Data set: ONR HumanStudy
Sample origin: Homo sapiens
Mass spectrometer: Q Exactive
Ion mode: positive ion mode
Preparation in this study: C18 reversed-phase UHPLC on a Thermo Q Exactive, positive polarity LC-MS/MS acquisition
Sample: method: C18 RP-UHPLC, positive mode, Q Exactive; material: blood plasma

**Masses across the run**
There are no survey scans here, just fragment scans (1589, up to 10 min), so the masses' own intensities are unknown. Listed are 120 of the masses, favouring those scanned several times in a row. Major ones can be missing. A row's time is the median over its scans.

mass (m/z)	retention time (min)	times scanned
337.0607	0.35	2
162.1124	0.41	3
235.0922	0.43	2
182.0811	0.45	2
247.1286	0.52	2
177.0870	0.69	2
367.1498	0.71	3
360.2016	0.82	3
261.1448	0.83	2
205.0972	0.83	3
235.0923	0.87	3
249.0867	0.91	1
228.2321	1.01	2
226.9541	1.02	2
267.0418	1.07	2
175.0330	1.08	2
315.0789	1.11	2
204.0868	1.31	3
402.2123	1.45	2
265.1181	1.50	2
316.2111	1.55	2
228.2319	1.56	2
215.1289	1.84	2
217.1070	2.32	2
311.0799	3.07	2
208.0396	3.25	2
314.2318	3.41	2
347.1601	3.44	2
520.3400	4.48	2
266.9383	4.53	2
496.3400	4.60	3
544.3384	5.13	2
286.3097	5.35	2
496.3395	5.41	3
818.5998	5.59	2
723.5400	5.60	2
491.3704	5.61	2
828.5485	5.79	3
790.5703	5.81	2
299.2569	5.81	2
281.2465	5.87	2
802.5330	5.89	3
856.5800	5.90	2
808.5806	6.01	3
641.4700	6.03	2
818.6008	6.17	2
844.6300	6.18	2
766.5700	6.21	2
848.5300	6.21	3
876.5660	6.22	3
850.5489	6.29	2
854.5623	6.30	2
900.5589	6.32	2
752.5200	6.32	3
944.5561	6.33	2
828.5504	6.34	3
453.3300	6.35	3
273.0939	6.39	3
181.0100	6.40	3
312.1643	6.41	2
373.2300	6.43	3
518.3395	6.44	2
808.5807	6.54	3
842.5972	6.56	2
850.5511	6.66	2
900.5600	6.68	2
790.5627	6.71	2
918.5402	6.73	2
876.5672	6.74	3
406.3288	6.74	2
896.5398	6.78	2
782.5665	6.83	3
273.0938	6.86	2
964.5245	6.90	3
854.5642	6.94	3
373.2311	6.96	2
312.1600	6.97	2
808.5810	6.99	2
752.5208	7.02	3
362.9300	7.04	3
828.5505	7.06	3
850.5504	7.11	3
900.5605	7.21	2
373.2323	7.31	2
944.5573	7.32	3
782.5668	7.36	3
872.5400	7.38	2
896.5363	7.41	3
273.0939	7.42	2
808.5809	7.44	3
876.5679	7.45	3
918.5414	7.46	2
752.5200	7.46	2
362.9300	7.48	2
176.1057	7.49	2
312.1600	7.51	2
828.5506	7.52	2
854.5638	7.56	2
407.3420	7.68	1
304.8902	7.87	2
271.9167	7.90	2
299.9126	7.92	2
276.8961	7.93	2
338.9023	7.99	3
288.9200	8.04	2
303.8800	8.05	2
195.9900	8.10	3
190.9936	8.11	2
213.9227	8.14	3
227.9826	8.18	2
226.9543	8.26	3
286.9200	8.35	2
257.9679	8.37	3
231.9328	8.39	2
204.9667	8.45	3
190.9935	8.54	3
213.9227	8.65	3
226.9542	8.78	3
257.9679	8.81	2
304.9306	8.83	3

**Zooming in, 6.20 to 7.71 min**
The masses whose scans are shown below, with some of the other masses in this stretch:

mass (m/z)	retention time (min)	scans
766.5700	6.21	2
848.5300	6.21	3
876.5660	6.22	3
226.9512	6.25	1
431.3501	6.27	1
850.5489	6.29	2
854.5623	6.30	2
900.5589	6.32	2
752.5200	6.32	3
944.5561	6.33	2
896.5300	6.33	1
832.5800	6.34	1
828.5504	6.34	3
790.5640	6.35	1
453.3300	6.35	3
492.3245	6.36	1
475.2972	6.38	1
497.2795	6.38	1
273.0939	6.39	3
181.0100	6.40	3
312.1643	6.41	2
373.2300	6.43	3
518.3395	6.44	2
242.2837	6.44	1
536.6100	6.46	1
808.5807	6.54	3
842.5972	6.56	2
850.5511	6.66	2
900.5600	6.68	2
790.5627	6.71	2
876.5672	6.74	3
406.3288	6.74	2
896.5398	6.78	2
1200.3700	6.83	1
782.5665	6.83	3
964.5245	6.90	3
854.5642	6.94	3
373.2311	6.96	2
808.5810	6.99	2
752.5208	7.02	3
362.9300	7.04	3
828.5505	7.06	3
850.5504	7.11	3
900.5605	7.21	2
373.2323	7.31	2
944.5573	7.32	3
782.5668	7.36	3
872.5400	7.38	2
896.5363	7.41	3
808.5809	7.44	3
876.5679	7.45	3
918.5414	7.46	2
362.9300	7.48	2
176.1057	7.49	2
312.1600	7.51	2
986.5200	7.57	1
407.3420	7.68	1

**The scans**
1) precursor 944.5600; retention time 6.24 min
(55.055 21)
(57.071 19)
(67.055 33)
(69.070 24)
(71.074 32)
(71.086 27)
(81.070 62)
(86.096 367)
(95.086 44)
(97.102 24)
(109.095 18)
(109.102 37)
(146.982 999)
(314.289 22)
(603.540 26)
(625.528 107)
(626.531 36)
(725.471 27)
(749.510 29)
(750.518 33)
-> Small ions: 86.096 C5H12N+, 81.070 C6H9+. No confident formula. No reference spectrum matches.

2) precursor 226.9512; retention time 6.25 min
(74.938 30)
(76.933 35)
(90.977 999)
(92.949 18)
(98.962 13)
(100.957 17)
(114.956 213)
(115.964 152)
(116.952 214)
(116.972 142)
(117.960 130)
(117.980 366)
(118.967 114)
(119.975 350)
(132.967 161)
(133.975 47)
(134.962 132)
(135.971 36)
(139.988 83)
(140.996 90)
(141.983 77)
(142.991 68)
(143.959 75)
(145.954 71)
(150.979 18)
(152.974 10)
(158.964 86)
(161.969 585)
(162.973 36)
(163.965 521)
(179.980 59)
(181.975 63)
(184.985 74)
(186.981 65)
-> Reads as salt cluster ion.

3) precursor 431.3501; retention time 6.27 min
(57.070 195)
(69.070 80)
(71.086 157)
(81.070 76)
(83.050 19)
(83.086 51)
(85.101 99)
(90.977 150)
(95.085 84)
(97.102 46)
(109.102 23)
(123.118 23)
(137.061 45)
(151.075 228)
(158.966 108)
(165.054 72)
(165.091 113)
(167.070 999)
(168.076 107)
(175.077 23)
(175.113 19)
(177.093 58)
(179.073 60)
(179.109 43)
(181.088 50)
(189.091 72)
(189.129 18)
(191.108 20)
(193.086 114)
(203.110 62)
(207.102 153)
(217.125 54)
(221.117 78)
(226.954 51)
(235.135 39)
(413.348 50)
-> Likely formula C28H46O3 ([M+H]+, ion C28H47O3+). Likely class: Prenol lipids.
Ranked candidates for C28H46O3 [M+H]+: CC(=CCC1=C(O)C(C)=C(C)C(=O)C1=O)CCCC(C)CCCC(C)CCCC(C)C 0.25; CC1=C(C)C2=C(CCC(C)(CCCC(C)CCCC(C)CCCC(C)C)O2)C(=O)C1=O 0.19; 2-hexadecyl-2,7,8-trimethyl-3,4-dihydrochromene-5,6-dione, CCCCCCCCCCCCCCCCC1(C)CCC2=C(O1)C(C)=C(C)C(=O)C2=O 0.03; other 0.53
Assigned peaks: m/z 57.070 C4H9+; m/z 69.070 C5H9+; m/z 71.086 C5H11+; m/z 81.070 C6H9+; m/z 83.086 C6H11+; m/z 85.101 C6H13+; m/z 95.085 C7H11+; m/z 97.102 C7H13+; m/z 151.075 C9H11O2+; m/z 165.054 C9H9O3+; m/z 165.091 C10H13O2+; m/z 167.070 C9H11O3+; m/z 189.091 C12H13O2+; m/z 193.086 C11H13O3+; m/z 207.102 C12H15O3+; m/z 221.117 C13H17O3+

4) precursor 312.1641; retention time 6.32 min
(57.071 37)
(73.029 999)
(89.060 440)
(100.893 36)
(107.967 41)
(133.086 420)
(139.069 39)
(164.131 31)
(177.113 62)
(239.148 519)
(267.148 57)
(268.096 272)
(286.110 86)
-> Likely formula C12H22O8 ([M+NH4]+, ion C12H26NO8+).
Ranked candidates for C12H22O8 [M+NH4]+: O=COCCOCCOCCOCCOCCOC=O (in silico) 0.16; O=C(O)CCOCCOCCOCCOCCC(=O)O 0.05; other 0.79
Assigned peaks: m/z 73.029 C3H5O2+; m/z 89.060 C4H9O2+; m/z 133.086 C6H13O3+; m/z 239.148 C10H23O6+ (C2H3NO2 lost)

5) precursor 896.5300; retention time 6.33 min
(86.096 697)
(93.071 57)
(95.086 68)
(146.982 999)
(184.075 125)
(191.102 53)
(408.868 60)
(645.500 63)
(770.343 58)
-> Small ions: 95.086 C7H11+, 93.071 C7H9+, 86.096 C5H12N+. No confident formula. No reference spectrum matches.

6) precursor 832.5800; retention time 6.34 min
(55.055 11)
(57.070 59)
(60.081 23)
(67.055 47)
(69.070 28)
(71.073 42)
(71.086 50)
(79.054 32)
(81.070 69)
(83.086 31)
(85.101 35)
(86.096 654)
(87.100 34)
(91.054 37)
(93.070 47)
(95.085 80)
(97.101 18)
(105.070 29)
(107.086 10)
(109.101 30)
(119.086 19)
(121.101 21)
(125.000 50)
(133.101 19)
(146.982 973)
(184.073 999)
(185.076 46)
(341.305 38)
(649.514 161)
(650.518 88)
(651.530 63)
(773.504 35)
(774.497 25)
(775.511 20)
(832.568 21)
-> Tentative composition C46H84NNaO8P+. Likely class: Glycerophospholipids.
Assigned peaks: m/z 57.070 C4H9+; m/z 67.055 C5H7+; m/z 71.086 C5H11+; m/z 81.070 C6H9+; m/z 86.096 C5H12N+; m/z 93.070 C7H9+; m/z 95.085 C7H11+; m/z 146.982 C2H5NaO4P+

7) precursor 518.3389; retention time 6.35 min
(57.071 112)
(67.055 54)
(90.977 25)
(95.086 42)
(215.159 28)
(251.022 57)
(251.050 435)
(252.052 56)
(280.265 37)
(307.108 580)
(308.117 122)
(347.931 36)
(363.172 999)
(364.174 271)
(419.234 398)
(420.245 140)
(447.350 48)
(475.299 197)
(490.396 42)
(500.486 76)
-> Tentative composition C30H49NO4P+.
Ranked candidates for C30H45O4P [M+NH4]+: C=COP(=O)(Oc1ccc(C(C)(C)C)cc1C(C)(C)C)Oc1ccc(C(C)(C)C)cc1C(C)(C)C (in silico) 0.18; other 0.82
Assigned peaks: m/z 57.071 C4H9+; m/z 67.055 C5H7+; m/z 95.086 C7H11+; m/z 307.108 C16H20O4P+; m/z 308.117 C16H21O4P+•; m/z 363.172 C20H28O4P+; m/z 419.234 C24H36O4P+ (C6H13N lost); m/z 475.299 C28H44O4P+ (C2H5N lost)

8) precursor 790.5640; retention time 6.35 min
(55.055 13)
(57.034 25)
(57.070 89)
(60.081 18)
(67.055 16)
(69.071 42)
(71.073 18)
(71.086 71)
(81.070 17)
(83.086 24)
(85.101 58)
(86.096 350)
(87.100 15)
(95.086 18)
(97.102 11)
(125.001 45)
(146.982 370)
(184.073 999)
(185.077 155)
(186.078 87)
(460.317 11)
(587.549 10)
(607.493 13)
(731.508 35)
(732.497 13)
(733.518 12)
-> Likely formula C42H80NO10P ([M+H]+, ion C42H81NO10P+). A better scan would help confirm this.
Assigned peaks: m/z 57.070 C4H9+; m/z 69.071 C5H9+; m/z 71.086 C5H11+; m/z 85.101 C6H13+; m/z 86.096 C5H12N+; m/z 184.073 C5H15NO4P+

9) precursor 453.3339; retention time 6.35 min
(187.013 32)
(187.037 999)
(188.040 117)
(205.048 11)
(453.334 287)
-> Tentative composition C28H46NaO3+.
Ranked candidates for C28H46O3 [M+Na]+: Cc1c(O)cc2c(c1C=O)OC(C)(CCCC(C)CCCC(C)CCCC(C)C)CC2 0.11; Cc1cc(O)c(C=O)c2c1OC(C)(CCCC(C)CCCC(C)CCCC(C)C)CC2 0.10; CC(=O)c1c(O)ccc2c1OC(C)(CCCC(C)CCCC(C)CCCC(C)C)CC2 0.06; CC(=O)c1cc2c(cc1O)OC(C)(CCCC(C)CCCC(C)CCCC(C)C)CC2 0.04; other 0.69
Assigned peaks: m/z 187.037 C9H8NaO3+; m/z 453.334 C28H46NaO3+ (precursor)

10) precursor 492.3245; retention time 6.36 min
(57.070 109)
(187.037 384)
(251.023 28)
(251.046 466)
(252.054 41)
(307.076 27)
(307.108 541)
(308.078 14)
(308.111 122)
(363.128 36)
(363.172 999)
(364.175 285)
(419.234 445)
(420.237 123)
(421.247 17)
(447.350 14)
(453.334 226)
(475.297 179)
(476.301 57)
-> Tentatively bis(2,4-ditert-butylphenyl) hydrogen phosphate, CC(C)(C)c1ccc(OP(=O)(O)Oc2ccc(C(C)(C)C)cc2C(C)(C)C)c(C(C)(C)C)c1 (C28H43O4P, [M+NH4]+). Likely class: Organic phosphoric acids and derivatives.
Ranked candidates for C28H43O4P [M+NH4]+: bis(2,4-ditert-butylphenyl) hydrogen phosphate, CC(C)(C)c1ccc(OP(=O)(O)Oc2ccc(C(C)(C)C)cc2C(C)(C)C)c(C(C)(C)C)c1 0.62; bis(2,6-ditert-butylphenyl) hydrogen phosphate, CC(C)(C)c1cccc(C(C)(C)C)c1OP(=O)(O)Oc1c(C(C)(C)C)cccc1C(C)(C)C 0.04; bis(3,5-ditert-butylphenyl) hydrogen phosphate, CC(C)(C)c1cc(OP(=O)(O)Oc2cc(C(C)(C)C)cc(C(C)(C)C)c2)cc(C(C)(C)C)c1 0.03; other 0.31
Assigned peaks: m/z 57.070 C4H9+; m/z 251.046 C12H12O4P+; m/z 307.108 C16H20O4P+; m/z 363.172 C20H28O4P+; m/z 419.234 C24H36O4P+ (C4H11N lost); m/z 475.297 C28H44O4P+ (NH3 lost)

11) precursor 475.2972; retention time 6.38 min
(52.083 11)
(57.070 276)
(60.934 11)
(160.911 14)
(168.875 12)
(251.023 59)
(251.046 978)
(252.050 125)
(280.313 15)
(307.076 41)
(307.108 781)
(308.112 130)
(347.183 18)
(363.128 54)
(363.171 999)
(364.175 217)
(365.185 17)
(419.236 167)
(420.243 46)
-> Elutes with scan 10, and the two masses fit one molecule, C28H43O4P, as [M+NH4]+ there and [M+H]+ here. So this ion is probably C28H44O4P+.
Assigned peaks: m/z 57.070 C4H9+; m/z 251.046 C12H12O4P+; m/z 307.108 C16H20O4P+; m/z 363.171 C20H28O4P+; m/z 419.236 C24H36O4P+ (C4H8 lost)

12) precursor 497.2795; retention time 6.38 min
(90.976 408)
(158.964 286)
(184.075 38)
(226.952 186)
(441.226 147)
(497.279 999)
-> Comes out with scan 10, and the two masses fit one molecule, C28H43O4P, as [M+NH4]+ there and [M+Na]+ here. The ion is then C28H43NaO4P+.

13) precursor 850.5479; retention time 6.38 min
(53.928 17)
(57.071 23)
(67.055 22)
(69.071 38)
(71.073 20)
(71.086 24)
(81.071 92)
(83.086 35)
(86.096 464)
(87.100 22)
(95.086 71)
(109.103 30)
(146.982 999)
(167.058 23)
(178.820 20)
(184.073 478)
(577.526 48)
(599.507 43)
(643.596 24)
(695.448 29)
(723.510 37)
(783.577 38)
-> Small ions: 95.086 C7H11+, 86.096 C5H12N+, 81.071 C6H9+. No confident formula. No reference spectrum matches.

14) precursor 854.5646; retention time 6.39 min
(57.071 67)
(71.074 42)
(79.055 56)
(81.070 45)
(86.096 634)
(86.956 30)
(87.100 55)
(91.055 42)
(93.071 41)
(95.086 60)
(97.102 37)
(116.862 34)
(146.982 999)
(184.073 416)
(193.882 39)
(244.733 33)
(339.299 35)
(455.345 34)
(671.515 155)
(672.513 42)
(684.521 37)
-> A weak lead: PC 40:7, C48H82NO8P, [M+Na]+.
Assigned peaks: m/z 57.071 C4H9+; m/z 79.055 C6H7+; m/z 81.070 C6H9+; m/z 86.096 C5H12N+; m/z 91.055 C7H7+; m/z 93.071 C7H9+; m/z 95.086 C7H11+; m/z 146.982 C2H5NaO4P+

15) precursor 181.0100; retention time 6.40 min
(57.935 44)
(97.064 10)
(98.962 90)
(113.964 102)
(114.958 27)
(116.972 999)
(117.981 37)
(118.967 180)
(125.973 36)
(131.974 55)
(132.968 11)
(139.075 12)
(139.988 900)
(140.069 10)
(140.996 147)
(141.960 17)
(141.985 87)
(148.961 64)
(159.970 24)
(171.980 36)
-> Reads as inorganic or metal-containing ion. A better scan would help confirm this.

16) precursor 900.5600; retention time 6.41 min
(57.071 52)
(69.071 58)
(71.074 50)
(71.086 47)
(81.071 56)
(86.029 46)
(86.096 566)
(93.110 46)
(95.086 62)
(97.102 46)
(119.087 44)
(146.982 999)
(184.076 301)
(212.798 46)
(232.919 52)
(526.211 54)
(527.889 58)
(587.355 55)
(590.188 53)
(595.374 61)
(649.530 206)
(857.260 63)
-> Small ions: 95.086 C7H11+, 86.096 C5H12N+, 81.071 C6H9+, 69.071 C5H9+, 57.071 C4H9+. No confident formula. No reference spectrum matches.

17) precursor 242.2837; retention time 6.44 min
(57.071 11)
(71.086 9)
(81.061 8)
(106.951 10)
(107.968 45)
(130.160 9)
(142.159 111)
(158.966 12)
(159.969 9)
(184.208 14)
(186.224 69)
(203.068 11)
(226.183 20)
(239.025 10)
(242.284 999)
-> Composition C16H36N+; not identified further.

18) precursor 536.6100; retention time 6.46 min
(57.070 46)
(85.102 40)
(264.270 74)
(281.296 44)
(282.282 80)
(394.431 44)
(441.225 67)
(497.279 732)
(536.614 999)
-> Tentative composition C37H78N+. A better scan would help confirm this.

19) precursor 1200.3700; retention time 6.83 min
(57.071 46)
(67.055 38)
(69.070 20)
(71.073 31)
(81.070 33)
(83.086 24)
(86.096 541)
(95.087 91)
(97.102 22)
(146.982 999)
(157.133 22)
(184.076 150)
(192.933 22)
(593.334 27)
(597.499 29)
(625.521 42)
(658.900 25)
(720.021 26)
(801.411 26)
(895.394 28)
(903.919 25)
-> Small ions: 95.087 C7H11+, 86.096 C5H12N+. No confident formula. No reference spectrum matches.

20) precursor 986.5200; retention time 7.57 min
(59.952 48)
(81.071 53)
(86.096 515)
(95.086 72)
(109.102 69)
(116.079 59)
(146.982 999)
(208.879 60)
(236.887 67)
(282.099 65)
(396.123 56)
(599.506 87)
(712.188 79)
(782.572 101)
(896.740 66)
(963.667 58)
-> Small ions: 109.102 C8H13+, 95.086 C7H11+, 86.096 C5H12N+, 81.071 C6H9+. No confident formula. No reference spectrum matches.

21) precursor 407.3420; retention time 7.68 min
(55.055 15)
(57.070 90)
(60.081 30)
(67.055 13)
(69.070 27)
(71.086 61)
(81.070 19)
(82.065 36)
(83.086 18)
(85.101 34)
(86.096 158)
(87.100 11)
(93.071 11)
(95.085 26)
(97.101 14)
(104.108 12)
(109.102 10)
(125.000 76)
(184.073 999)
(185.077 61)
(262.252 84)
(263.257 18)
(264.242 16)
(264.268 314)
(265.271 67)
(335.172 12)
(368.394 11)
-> Small ions: 86.096 C5H12N+, 71.086 C5H11+, 57.070 C4H9+. No confident formula. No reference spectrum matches.

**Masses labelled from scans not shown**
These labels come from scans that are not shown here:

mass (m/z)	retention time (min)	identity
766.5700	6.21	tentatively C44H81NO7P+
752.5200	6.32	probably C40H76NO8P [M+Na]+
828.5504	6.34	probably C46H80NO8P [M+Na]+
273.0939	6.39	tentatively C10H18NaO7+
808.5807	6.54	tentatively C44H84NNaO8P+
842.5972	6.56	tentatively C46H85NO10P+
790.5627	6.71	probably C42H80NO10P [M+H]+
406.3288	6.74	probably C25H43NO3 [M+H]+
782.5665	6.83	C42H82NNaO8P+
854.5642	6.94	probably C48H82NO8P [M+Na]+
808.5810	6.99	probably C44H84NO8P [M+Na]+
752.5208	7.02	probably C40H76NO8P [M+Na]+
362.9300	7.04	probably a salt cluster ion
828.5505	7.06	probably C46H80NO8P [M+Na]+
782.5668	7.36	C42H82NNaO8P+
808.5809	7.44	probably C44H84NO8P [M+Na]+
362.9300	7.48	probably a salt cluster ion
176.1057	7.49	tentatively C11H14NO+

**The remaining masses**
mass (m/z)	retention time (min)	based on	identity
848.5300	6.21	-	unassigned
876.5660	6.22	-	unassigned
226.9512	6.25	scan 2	probably a salt cluster ion
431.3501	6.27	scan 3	probably C28H46O3 [M+H]+
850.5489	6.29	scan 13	unassigned
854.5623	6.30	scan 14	tentatively PC 40:7, C48H82NO8P [M+Na]+
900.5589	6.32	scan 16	unassigned
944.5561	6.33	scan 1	unassigned
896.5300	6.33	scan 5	unassigned
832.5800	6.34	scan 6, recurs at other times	tentatively C46H84NNaO8P+ (perhaps background, or a peak's tail)
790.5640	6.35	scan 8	probably C42H80NO10P [M+H]+
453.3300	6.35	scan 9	tentatively C28H46NaO3+
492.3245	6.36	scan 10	tentatively bis(2,4-ditert-butylphenyl) hydrogen phosphate, C28H43O4P [M+NH4]+, usually a lab contaminant
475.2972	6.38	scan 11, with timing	probably [M+H]+ of the molecule that gives 492.3245 (C28H43O4P), usually a lab contaminant
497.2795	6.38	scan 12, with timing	probably [M+Na]+ of the molecule that gives 492.3245 (C28H43O4P), usually a lab contaminant
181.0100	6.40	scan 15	probably an inorganic or metal-containing ion
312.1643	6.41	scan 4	probably C12H22O8 [M+NH4]+
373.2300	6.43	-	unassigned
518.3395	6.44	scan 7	tentatively C30H49NO4P+
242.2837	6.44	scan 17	probably C16H36N+
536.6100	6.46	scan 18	tentatively C37H78N+
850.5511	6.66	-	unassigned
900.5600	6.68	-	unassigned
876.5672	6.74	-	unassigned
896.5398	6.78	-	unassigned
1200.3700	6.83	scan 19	unassigned
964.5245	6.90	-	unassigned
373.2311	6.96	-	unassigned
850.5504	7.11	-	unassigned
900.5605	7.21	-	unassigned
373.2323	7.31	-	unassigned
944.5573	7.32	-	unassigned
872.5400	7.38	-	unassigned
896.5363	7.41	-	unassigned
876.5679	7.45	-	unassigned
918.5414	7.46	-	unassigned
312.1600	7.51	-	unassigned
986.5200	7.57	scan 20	unassigned
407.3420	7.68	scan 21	unassigned

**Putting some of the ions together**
- At 6.36 min, 3 masses probably come from one molecule, tentatively bis(2,4-ditert-butylphenyl) hydrogen phosphate (C28H43O4P), usually a lab contaminant: 492.3245 [M+NH4]+, 475.2972 [M+H]+ and 497.2795 [M+Na]+.